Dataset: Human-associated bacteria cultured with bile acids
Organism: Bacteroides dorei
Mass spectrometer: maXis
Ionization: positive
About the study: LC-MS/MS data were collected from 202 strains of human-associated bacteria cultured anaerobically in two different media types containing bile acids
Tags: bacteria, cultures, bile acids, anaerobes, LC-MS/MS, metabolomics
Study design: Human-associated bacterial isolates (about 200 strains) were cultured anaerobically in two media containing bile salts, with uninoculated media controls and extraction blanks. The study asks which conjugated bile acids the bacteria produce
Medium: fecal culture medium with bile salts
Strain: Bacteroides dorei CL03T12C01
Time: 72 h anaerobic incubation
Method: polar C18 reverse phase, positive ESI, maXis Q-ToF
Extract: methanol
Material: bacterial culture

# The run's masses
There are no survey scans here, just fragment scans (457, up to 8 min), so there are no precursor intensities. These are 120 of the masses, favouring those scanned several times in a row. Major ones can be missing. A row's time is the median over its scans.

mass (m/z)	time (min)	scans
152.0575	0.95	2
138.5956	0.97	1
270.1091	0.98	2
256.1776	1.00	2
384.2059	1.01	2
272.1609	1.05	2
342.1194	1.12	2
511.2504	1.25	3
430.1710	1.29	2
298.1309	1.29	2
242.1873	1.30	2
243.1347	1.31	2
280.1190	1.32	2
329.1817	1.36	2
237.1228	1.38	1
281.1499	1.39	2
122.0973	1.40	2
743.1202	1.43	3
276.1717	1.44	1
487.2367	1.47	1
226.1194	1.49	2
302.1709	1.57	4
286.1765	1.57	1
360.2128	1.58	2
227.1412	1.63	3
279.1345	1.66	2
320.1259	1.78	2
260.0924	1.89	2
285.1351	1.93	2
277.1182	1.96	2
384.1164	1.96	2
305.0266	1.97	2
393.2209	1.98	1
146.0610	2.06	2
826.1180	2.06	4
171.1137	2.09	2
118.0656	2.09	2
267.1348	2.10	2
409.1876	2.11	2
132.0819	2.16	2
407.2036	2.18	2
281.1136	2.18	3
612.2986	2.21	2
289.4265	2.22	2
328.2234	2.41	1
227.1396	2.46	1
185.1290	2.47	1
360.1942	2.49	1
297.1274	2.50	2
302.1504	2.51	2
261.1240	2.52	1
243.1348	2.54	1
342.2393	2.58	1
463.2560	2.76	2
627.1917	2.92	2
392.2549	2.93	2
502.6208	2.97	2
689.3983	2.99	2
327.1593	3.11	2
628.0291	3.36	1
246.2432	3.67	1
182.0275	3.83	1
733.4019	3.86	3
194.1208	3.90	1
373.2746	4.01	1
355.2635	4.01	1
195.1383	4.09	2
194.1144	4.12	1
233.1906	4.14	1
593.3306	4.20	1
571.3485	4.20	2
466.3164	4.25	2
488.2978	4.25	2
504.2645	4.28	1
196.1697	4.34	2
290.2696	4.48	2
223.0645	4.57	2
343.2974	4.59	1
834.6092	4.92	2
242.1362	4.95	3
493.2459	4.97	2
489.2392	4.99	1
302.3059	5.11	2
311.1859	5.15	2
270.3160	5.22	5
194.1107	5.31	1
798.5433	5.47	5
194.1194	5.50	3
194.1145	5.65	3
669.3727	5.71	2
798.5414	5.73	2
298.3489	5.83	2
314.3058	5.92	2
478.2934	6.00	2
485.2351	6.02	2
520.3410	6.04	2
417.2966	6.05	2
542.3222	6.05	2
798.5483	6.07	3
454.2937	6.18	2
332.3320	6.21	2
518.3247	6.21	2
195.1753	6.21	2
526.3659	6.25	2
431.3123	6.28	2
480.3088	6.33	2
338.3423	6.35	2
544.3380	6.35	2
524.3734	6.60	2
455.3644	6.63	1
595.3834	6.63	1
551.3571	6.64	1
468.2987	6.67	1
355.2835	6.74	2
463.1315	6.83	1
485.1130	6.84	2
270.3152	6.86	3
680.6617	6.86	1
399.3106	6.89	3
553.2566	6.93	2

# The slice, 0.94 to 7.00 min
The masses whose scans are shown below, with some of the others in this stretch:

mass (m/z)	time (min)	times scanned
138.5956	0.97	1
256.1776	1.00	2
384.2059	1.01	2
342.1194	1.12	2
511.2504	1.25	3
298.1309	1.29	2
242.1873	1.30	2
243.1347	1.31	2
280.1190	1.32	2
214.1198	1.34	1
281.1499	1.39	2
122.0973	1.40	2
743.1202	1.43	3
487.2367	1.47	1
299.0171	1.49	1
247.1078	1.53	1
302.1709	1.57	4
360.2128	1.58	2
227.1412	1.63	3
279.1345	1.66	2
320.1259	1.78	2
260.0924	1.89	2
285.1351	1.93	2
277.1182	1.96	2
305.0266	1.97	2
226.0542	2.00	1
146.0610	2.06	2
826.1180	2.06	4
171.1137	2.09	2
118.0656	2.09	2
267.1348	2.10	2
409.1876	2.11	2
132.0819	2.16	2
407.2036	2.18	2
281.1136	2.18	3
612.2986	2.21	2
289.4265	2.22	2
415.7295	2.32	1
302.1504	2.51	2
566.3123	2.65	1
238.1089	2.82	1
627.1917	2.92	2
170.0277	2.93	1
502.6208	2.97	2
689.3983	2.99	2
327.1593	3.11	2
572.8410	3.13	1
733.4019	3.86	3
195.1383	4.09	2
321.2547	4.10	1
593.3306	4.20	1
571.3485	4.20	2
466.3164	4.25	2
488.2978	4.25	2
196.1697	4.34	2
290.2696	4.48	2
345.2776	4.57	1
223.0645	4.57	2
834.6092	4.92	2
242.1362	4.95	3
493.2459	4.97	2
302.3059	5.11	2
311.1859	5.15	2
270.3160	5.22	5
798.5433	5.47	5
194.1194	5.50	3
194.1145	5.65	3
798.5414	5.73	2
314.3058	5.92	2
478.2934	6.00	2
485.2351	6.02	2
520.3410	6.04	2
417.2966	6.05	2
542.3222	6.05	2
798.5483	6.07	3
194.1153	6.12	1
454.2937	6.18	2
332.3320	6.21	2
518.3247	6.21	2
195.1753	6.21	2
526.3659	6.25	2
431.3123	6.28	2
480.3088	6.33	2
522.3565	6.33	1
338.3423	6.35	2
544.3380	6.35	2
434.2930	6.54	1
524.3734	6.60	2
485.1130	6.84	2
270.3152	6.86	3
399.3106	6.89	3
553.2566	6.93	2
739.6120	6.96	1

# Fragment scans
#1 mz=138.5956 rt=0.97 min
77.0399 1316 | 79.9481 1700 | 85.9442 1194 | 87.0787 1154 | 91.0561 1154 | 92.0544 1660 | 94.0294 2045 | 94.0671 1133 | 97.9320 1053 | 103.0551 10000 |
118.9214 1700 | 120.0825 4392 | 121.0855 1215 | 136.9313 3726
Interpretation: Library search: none. No confident formula.

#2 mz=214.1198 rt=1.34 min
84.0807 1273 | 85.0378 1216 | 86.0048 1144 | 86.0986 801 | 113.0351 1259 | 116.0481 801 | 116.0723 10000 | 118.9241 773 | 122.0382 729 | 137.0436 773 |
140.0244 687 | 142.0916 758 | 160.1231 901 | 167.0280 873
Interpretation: Ion formula C9H16N3O3+; adduct and structure open. A better scan would help confirm this. Some main peaks are unassigned, so the spectrum may be mixed.

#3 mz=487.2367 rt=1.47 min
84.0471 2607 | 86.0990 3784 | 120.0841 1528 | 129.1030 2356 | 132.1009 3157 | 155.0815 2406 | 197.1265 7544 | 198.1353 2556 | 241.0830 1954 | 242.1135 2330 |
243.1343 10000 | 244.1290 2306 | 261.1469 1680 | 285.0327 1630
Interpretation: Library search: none. No confident formula. By mass alone: 129.1030 C6H13N2O+.

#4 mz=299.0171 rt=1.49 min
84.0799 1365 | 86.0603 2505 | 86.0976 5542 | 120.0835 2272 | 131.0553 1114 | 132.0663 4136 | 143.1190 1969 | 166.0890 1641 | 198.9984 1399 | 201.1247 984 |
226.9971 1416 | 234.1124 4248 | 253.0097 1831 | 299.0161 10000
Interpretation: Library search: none. No confident formula. By mass alone: 132.0663 C5H10NO3+, 86.0976 C5H12N+, 86.0603 C4H8NO+.

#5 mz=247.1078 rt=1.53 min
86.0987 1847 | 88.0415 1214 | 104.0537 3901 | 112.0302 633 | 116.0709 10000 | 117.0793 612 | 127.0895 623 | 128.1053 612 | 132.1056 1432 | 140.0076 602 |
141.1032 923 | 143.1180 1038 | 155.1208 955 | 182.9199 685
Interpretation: Likely formula C13H14N2O3 ([M+H]+, ion C13H15N2O3+). (p = 0.82).
Peaks: 116.0709: C5H10NO2+ (loss of C8H5NO)

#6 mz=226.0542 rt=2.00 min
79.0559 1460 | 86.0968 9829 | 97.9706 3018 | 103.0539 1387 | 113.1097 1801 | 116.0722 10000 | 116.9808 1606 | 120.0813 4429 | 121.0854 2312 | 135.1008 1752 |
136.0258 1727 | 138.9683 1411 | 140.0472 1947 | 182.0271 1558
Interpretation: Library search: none. No confident formula. By mass alone: 120.0813 C8H10N+, 103.0539 C8H7+.

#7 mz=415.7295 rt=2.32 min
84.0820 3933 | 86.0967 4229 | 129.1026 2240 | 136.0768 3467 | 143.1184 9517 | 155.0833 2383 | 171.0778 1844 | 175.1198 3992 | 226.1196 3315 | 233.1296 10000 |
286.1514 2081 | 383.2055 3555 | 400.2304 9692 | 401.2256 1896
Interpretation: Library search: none. No confident formula. By mass alone: 136.0768 C8H10NO+, 86.0967 C5H12N+, 84.0820 C5H10N+.

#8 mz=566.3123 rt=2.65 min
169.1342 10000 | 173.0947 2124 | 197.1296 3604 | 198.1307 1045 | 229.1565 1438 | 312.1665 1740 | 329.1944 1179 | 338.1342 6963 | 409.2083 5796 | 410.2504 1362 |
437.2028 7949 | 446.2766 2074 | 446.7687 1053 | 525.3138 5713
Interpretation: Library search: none. No confident formula.

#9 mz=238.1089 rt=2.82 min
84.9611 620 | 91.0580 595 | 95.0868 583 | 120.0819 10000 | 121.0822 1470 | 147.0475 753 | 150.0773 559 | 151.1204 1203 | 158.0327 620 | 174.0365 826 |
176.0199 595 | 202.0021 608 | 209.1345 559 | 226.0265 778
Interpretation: Likely formula C12H15NO4 ([M+H]+, ion C12H16NO4+). A better scan would help confirm this. (p = 0.81).
Structure candidates for C12H15NO4 [M+H]+, most likely first: 0.13 3-hydroxypropionyl phenylalanine, O=C(CCO)NC(Cc1ccccc1)C(=O)O; 0.06 2-(ethoxycarbonylamino)-3-phenylpropanoic acid, CCOC(=O)NC(Cc1ccccc1)C(=O)O; 0.04 N-lactoyl-phenylalanine, CC(O)C(=O)NC(Cc1ccccc1)C(=O)O; 0.77 not listed
Peaks: 95.0868: C7H11+ (loss of C5H5NO4); 120.0819: C8H10N+ (loss of C4H6O4); 150.0773: C5H12NO4+ (loss of C7H4)

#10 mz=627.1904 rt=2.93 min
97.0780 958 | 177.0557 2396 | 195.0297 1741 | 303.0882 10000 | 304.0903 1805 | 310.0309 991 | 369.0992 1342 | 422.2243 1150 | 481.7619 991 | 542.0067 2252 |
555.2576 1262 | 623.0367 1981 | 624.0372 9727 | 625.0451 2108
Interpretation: Best ion formula, uncertain: C28H35O16+. Some main peaks are unassigned, so the spectrum may be mixed.

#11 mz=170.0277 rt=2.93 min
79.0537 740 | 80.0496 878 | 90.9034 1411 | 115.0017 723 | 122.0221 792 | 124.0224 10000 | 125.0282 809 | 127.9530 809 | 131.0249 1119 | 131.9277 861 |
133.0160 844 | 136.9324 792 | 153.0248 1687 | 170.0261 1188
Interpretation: Likely formula C7H7NO2S ([M+H]+, ion C7H8NO2S+). A better scan would help confirm this. (p = 0.81).
Peaks: 79.0537: C6H7+ (loss of CHNO2S); 80.0496: C5H6N+ (loss of C2H2O2S); 124.0224: C6H6NS+ (loss of CH2O2); 153.0248: C7H7NOS+•; 170.0261: precursor

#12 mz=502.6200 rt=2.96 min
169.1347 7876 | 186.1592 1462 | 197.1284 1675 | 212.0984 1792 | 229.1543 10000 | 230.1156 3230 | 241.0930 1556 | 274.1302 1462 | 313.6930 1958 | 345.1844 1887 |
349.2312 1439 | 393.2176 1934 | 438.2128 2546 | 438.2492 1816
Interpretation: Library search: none. No confident formula. By mass alone: 169.1347 C9H17N2O+.

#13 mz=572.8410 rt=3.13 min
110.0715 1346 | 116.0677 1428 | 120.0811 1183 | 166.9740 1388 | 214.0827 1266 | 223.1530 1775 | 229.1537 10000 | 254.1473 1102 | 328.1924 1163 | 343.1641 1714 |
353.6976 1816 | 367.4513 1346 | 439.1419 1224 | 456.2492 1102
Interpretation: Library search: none. No confident formula. By mass alone: 120.0811 C8H10N+, 110.0715 C5H8N3+.

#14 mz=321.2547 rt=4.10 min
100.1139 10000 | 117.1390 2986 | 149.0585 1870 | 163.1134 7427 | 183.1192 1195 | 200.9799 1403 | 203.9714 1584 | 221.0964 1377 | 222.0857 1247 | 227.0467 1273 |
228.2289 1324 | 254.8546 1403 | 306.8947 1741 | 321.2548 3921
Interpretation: Best ion formula, uncertain: C19H33N2O2+. Some main peaks are unassigned, so the spectrum may be mixed.

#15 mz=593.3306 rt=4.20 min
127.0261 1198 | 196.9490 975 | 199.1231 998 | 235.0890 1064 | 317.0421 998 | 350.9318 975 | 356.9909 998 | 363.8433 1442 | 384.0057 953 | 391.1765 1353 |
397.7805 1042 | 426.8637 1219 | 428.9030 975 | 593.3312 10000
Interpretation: Ion formula C30H50NaO10+; adduct and structure open. Another ion of the same compound would help confirm this.

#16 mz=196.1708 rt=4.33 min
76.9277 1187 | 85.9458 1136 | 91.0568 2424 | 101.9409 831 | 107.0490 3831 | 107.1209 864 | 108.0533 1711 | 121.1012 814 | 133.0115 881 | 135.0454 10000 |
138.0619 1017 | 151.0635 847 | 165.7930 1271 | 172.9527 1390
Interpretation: Best ion formula, uncertain: C12H22NO+. A better scan would help confirm this. Some main peaks are unassigned, so the spectrum may be mixed.

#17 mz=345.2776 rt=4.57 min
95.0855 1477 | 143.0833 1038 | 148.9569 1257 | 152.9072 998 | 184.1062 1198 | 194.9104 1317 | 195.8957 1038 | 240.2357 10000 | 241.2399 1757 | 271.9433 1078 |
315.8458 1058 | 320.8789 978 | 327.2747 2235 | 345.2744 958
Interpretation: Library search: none. No confident formula. By mass alone: 95.0855 C7H11+.

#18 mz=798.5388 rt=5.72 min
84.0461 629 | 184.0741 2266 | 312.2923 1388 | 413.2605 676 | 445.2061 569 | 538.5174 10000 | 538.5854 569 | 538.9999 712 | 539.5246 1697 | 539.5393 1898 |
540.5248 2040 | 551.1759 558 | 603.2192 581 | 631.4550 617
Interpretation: A weak lead: SHexCer 34:0;O3, C40H79NO12S, [M+H]+. (p = 0.58).
Peaks: 312.2923: C19H38NO2+; 413.2605: C19H41O7S+; 539.5246: C35H71OS+; 539.5393: C35H71O3+

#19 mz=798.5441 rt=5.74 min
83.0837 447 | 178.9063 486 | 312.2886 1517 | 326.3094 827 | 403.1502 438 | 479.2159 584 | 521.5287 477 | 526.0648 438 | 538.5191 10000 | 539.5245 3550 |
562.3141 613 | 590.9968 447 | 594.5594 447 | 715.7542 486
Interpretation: Best ion formula, uncertain: C40H81NO12P+. A better scan would help confirm this. (p = 0.68).
Peaks: 521.5287: C35H69O2+; 538.5191: C34H68NO3+

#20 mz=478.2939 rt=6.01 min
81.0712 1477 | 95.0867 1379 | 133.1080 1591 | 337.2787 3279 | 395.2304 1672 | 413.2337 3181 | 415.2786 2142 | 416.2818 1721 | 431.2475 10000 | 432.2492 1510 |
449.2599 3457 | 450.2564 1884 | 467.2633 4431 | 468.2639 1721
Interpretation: A weak lead: LPE 18:2, C23H44NO7P, [M+H]+.

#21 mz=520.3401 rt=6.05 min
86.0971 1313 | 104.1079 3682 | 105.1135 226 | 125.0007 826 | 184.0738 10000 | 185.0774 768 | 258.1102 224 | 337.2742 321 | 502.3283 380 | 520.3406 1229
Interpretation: Fragments are those of a lysophosphatidylcholine. Mass fits LPC 18:2, C26H50NO7P, as [M+H]+. Double-bond position and branching are not determined.
Peaks: 86.0971: C5H12N+; 104.1079: C5H14NO+; 125.0007: C2H6O4P+; 184.0738: C5H15NO4P+; 520.3406: precursor

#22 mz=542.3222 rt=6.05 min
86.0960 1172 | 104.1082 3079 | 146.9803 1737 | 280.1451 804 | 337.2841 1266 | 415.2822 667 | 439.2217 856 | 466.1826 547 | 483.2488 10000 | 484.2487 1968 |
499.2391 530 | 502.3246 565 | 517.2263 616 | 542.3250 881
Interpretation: Comes out with scan 21, and the two masses fit one molecule, C26H50NO7P, as [M+H]+ there and [M+Na]+ here. A weak lead: LPC 18:2, C26H50NO7P, [M+Na]+. (p = 0.53).
Peaks: 86.0960: C5H12N+; 104.1082: C5H14NO+; 439.2217: C21H37NaO6P+ (loss of C5H13NO); 483.2488: C23H41NaO7P+ (loss of C3H9N); 484.2487: C22H40NNaO7P+ (loss of C4H10); 542.3250: precursor

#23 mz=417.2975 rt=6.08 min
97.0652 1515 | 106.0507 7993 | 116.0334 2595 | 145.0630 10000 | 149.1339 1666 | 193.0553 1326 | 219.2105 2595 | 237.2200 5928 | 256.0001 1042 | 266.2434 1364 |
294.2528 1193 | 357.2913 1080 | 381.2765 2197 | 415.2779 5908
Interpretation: Best ion formula, uncertain: C21H41N2O6+. A better scan would help confirm this.

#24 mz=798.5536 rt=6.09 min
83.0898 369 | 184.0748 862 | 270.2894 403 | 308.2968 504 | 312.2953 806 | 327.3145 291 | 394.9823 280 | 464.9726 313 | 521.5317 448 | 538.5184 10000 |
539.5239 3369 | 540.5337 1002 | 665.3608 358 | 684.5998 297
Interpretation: Best ion formula, uncertain: C40H81NO12P+. A better scan would help confirm this.

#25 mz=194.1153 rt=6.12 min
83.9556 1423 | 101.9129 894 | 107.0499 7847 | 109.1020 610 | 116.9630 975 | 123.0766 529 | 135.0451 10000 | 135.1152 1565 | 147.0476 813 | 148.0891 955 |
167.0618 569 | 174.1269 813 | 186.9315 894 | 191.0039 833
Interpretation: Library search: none. No confident formula. By mass alone: 109.1020 C8H13+.

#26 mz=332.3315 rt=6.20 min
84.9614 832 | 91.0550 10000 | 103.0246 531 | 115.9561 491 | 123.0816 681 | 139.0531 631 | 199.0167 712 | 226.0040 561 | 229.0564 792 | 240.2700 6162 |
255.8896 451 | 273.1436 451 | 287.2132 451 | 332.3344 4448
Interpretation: [M]+ of C23H42N; a weak lead is Benzyl-dimethyl-tetradecylammonium, CCCCCCCCCCCCCC[N+](C)(C)Cc1ccccc1 or something close to it. (p = 0.56). Likely class: Benzene and substituted derivatives.
Peaks: 91.0550: C7H7+; 240.2700: C16H34N+ (loss of C7H8); 332.3344: precursor

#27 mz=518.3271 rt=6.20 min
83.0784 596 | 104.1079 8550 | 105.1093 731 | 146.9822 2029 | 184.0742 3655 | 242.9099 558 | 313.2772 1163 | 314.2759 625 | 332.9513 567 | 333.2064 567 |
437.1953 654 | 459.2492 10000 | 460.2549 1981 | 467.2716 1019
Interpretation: Best ion formula, uncertain: C26H49NO7P+. A better scan would help confirm this.

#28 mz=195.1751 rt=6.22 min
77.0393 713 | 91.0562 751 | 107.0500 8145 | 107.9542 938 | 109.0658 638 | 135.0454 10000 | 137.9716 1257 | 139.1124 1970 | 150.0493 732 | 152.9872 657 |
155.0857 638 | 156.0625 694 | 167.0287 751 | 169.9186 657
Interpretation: Likely formula C13H22O ([M+H]+, ion C13H23O+). Some main peaks are unassigned, so the spectrum may be mixed.

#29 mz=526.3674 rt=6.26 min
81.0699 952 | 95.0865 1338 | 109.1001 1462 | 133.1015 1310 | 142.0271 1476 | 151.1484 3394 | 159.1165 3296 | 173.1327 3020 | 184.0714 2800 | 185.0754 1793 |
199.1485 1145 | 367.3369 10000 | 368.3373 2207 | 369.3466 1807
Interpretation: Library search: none. No confident formula. By mass alone: 173.1327 C13H17+, 151.1484 C11H19+, 133.1015 C10H13+, 95.0865 C7H11+, 81.0699 C6H9+.

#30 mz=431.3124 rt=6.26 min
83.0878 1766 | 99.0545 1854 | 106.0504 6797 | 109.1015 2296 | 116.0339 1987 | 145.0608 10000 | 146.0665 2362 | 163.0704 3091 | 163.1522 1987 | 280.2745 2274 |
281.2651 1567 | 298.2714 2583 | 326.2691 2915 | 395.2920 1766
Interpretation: Best ion formula, uncertain: C22H43N2O6+. (p = 0.62).
Peaks: 106.0504: C3H8NO3+; 109.1015: C8H13+; 116.0339: C4H6NO3+; 145.0608: C5H9N2O3+; 326.2691: C19H36NO3+ (loss of C3H7NO3); 395.2920: C22H39N2O4+ (loss of 2 H2O)

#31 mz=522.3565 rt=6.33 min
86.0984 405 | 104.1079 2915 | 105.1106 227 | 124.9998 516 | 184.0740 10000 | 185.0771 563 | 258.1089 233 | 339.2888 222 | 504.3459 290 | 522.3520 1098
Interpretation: Fragments are those of a lysophosphatidylcholine. Mass fits LPC 18:1, C26H52NO7P, as [M+H]+.
Peaks: 104.1079: C5H14NO+; 124.9998: C2H6O4P+; 184.0740: C5H15NO4P+; 522.3520: precursor

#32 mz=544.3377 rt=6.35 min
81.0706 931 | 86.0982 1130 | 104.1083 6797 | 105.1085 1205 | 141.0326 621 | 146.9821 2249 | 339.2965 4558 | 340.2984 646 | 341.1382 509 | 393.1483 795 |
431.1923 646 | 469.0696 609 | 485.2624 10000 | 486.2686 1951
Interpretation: Appears at about the same time as scan 31, and the two masses fit one molecule, C26H52NO7P, as [M+H]+ there and [M+Na]+ here. The ion is then C26H52NNaO7P+.

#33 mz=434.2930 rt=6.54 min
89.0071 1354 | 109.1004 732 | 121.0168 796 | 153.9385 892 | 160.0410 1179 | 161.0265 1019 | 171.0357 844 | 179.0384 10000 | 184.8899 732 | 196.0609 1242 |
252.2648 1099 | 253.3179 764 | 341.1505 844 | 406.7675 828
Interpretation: Best ion formula, uncertain: C22H44NO5S+. (p = 0.80).
Peaks: 179.0384: C6H11O4S+

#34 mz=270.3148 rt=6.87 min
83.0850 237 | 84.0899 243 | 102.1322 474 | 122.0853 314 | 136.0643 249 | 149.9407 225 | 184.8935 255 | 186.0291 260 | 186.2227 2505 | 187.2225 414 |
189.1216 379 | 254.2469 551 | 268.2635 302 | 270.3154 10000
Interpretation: Ion formula C18H40N+; adduct and structure open.

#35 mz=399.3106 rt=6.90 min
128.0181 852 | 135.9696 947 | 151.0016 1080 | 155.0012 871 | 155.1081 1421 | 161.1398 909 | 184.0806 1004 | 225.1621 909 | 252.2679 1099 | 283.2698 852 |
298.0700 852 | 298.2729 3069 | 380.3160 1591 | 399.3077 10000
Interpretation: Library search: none. No confident formula. By mass alone: 161.1398 C6H17N4O+, 155.1081 C9H15O2+.

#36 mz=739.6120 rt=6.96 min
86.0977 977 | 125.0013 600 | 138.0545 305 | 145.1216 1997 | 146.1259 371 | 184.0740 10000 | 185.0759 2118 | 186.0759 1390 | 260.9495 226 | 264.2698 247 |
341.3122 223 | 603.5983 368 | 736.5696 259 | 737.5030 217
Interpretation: Likely formula C43H85N2O6P ([M+H-H2O]+, ion C43H84N2O5P+). (p = 0.74).
Peaks: 86.0977: C5H12N+; 125.0013: C2H6O4P+; 184.0740: C5H15NO4P+

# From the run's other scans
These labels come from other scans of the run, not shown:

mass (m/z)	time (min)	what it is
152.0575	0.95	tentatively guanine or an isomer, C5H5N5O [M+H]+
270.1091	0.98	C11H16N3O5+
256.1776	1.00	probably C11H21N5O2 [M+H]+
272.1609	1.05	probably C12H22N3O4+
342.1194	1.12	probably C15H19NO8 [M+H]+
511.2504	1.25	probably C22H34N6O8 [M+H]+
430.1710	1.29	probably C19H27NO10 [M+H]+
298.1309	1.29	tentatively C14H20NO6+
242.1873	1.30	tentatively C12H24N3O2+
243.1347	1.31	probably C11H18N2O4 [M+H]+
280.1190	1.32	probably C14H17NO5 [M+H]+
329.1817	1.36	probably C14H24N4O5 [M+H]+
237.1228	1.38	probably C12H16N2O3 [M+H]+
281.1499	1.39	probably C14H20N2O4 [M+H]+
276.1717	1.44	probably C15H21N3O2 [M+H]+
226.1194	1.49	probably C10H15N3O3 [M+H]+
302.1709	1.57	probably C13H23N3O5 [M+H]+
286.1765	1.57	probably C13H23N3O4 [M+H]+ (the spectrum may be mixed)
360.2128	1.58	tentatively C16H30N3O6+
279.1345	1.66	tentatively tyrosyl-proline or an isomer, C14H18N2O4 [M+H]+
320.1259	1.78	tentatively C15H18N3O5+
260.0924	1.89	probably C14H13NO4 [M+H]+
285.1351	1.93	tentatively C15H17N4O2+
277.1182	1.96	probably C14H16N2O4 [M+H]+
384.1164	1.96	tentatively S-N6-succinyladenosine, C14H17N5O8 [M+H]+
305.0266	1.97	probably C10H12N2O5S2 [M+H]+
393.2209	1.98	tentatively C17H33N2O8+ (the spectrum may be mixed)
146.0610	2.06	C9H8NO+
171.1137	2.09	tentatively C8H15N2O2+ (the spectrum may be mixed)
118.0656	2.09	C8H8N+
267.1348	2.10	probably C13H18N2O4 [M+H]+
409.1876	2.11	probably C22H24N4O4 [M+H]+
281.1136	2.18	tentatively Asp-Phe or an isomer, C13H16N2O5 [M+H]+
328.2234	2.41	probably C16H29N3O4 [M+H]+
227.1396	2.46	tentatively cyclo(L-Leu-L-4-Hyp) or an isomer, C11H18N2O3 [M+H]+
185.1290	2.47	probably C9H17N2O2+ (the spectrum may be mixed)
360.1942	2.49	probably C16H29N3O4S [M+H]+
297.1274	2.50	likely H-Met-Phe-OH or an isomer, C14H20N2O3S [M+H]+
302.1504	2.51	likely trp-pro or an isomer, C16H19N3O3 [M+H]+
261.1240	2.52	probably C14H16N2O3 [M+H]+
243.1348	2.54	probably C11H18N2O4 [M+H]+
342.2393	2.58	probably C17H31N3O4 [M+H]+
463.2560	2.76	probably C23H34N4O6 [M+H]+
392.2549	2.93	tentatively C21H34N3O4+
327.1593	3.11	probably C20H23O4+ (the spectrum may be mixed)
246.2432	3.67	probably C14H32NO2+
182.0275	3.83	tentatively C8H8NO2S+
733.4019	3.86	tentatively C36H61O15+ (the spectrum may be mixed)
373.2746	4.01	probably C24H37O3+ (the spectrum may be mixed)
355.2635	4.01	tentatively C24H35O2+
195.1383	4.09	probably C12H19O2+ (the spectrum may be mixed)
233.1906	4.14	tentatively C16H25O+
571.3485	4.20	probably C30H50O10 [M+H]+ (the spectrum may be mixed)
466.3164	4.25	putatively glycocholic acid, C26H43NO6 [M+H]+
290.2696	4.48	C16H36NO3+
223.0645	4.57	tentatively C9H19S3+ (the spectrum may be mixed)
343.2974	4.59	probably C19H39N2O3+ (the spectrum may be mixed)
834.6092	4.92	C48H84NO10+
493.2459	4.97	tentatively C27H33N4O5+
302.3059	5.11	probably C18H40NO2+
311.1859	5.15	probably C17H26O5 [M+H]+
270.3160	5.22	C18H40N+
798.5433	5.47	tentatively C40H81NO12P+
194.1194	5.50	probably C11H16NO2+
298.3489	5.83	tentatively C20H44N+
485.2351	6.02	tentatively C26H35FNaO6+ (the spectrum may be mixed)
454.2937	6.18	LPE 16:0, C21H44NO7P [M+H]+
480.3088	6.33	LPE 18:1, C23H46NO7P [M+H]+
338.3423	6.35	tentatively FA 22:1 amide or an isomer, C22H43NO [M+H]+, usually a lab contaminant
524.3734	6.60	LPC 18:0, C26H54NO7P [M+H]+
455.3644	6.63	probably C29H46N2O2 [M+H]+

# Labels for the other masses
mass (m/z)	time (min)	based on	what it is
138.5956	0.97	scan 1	not assigned
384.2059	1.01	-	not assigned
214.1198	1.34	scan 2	probably C9H16N3O3+ (the spectrum may be mixed)
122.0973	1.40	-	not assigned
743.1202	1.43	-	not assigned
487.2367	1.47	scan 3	not assigned
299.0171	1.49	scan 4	not assigned
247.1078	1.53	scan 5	probably C13H14N2O3 [M+H]+
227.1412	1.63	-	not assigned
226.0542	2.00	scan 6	not assigned
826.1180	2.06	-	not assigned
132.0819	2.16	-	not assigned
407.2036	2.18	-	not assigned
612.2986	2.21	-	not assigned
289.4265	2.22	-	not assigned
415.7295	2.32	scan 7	not assigned
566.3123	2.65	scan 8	not assigned
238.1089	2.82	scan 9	probably C12H15NO4 [M+H]+
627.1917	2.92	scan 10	tentatively C28H35O16+ (the spectrum may be mixed)
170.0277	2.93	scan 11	probably C7H7NO2S [M+H]+
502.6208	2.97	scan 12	not assigned
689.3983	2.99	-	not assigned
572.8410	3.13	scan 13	not assigned
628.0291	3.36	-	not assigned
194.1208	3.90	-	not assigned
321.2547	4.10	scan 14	tentatively C19H33N2O2+ (the spectrum may be mixed)
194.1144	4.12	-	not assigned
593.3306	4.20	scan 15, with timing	probably [M+Na]+ of the molecule that gives 571.3485 (C30H50O10)
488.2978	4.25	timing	probably [M+Na]+ of the molecule that gives 466.3164 (putatively glycocholic acid)
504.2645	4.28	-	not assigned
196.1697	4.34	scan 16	tentatively C12H22NO+ (the spectrum may be mixed)
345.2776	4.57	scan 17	not assigned
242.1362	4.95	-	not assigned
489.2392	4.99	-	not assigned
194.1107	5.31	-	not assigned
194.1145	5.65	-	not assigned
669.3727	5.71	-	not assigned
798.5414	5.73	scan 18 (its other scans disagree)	tentatively SHexCer 34:0;O3, C40H79NO12S [M+H]+
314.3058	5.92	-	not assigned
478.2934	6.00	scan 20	tentatively LPE 18:2, C23H44NO7P [M+H]+
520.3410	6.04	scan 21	LPC 18:2, C26H50NO7P [M+H]+
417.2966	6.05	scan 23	tentatively C21H41N2O6+
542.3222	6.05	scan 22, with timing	probably [M+Na]+ of the molecule that gives 520.3410 (LPC 18:2)
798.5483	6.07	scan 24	tentatively C40H81NO12P+
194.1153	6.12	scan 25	not assigned
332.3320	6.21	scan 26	tentatively Benzyl-dimethyl-tetradecylammonium or an isomer, C23H42N [M]+, usually a lab contaminant
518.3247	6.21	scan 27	tentatively C26H49NO7P+
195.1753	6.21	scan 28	probably C13H22O [M+H]+ (the spectrum may be mixed)
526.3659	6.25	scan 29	not assigned
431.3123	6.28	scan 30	tentatively C22H43N2O6+
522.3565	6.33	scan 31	LPC 18:1, C26H52NO7P [M+H]+
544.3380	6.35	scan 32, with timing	probably [M+Na]+ of the molecule that gives 522.3565 (LPC 18:1)
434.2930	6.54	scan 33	tentatively C22H44NO5S+
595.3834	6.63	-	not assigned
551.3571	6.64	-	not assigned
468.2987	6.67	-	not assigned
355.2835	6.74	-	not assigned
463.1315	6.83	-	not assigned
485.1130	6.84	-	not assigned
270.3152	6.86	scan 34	probably C18H40N+
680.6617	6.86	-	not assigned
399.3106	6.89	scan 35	not assigned
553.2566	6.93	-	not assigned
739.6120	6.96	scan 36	probably C43H85N2O6P [M+H-H2O]+

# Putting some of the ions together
- At 4.20 min, 2 masses probably come from one molecule, C30H50O10: 571.3485 [M+H]+ and 593.3306 [M+Na]+.
- At 4.25 min, 2 masses probably come from one molecule, putatively glycocholic acid (C26H43NO6): 466.3164 [M+H]+ and 488.2978 [M+Na]+.
- At 6.04 min, 2 masses probably come from one molecule, LPC 18:2 (C26H50NO7P): 520.3410 [M+H]+ and 542.3222 [M+Na]+.
- At 6.33 min, 2 masses probably come from one molecule, LPC 18:1 (C26H52NO7P): 522.3565 [M+H]+ and 544.3380 [M+Na]+.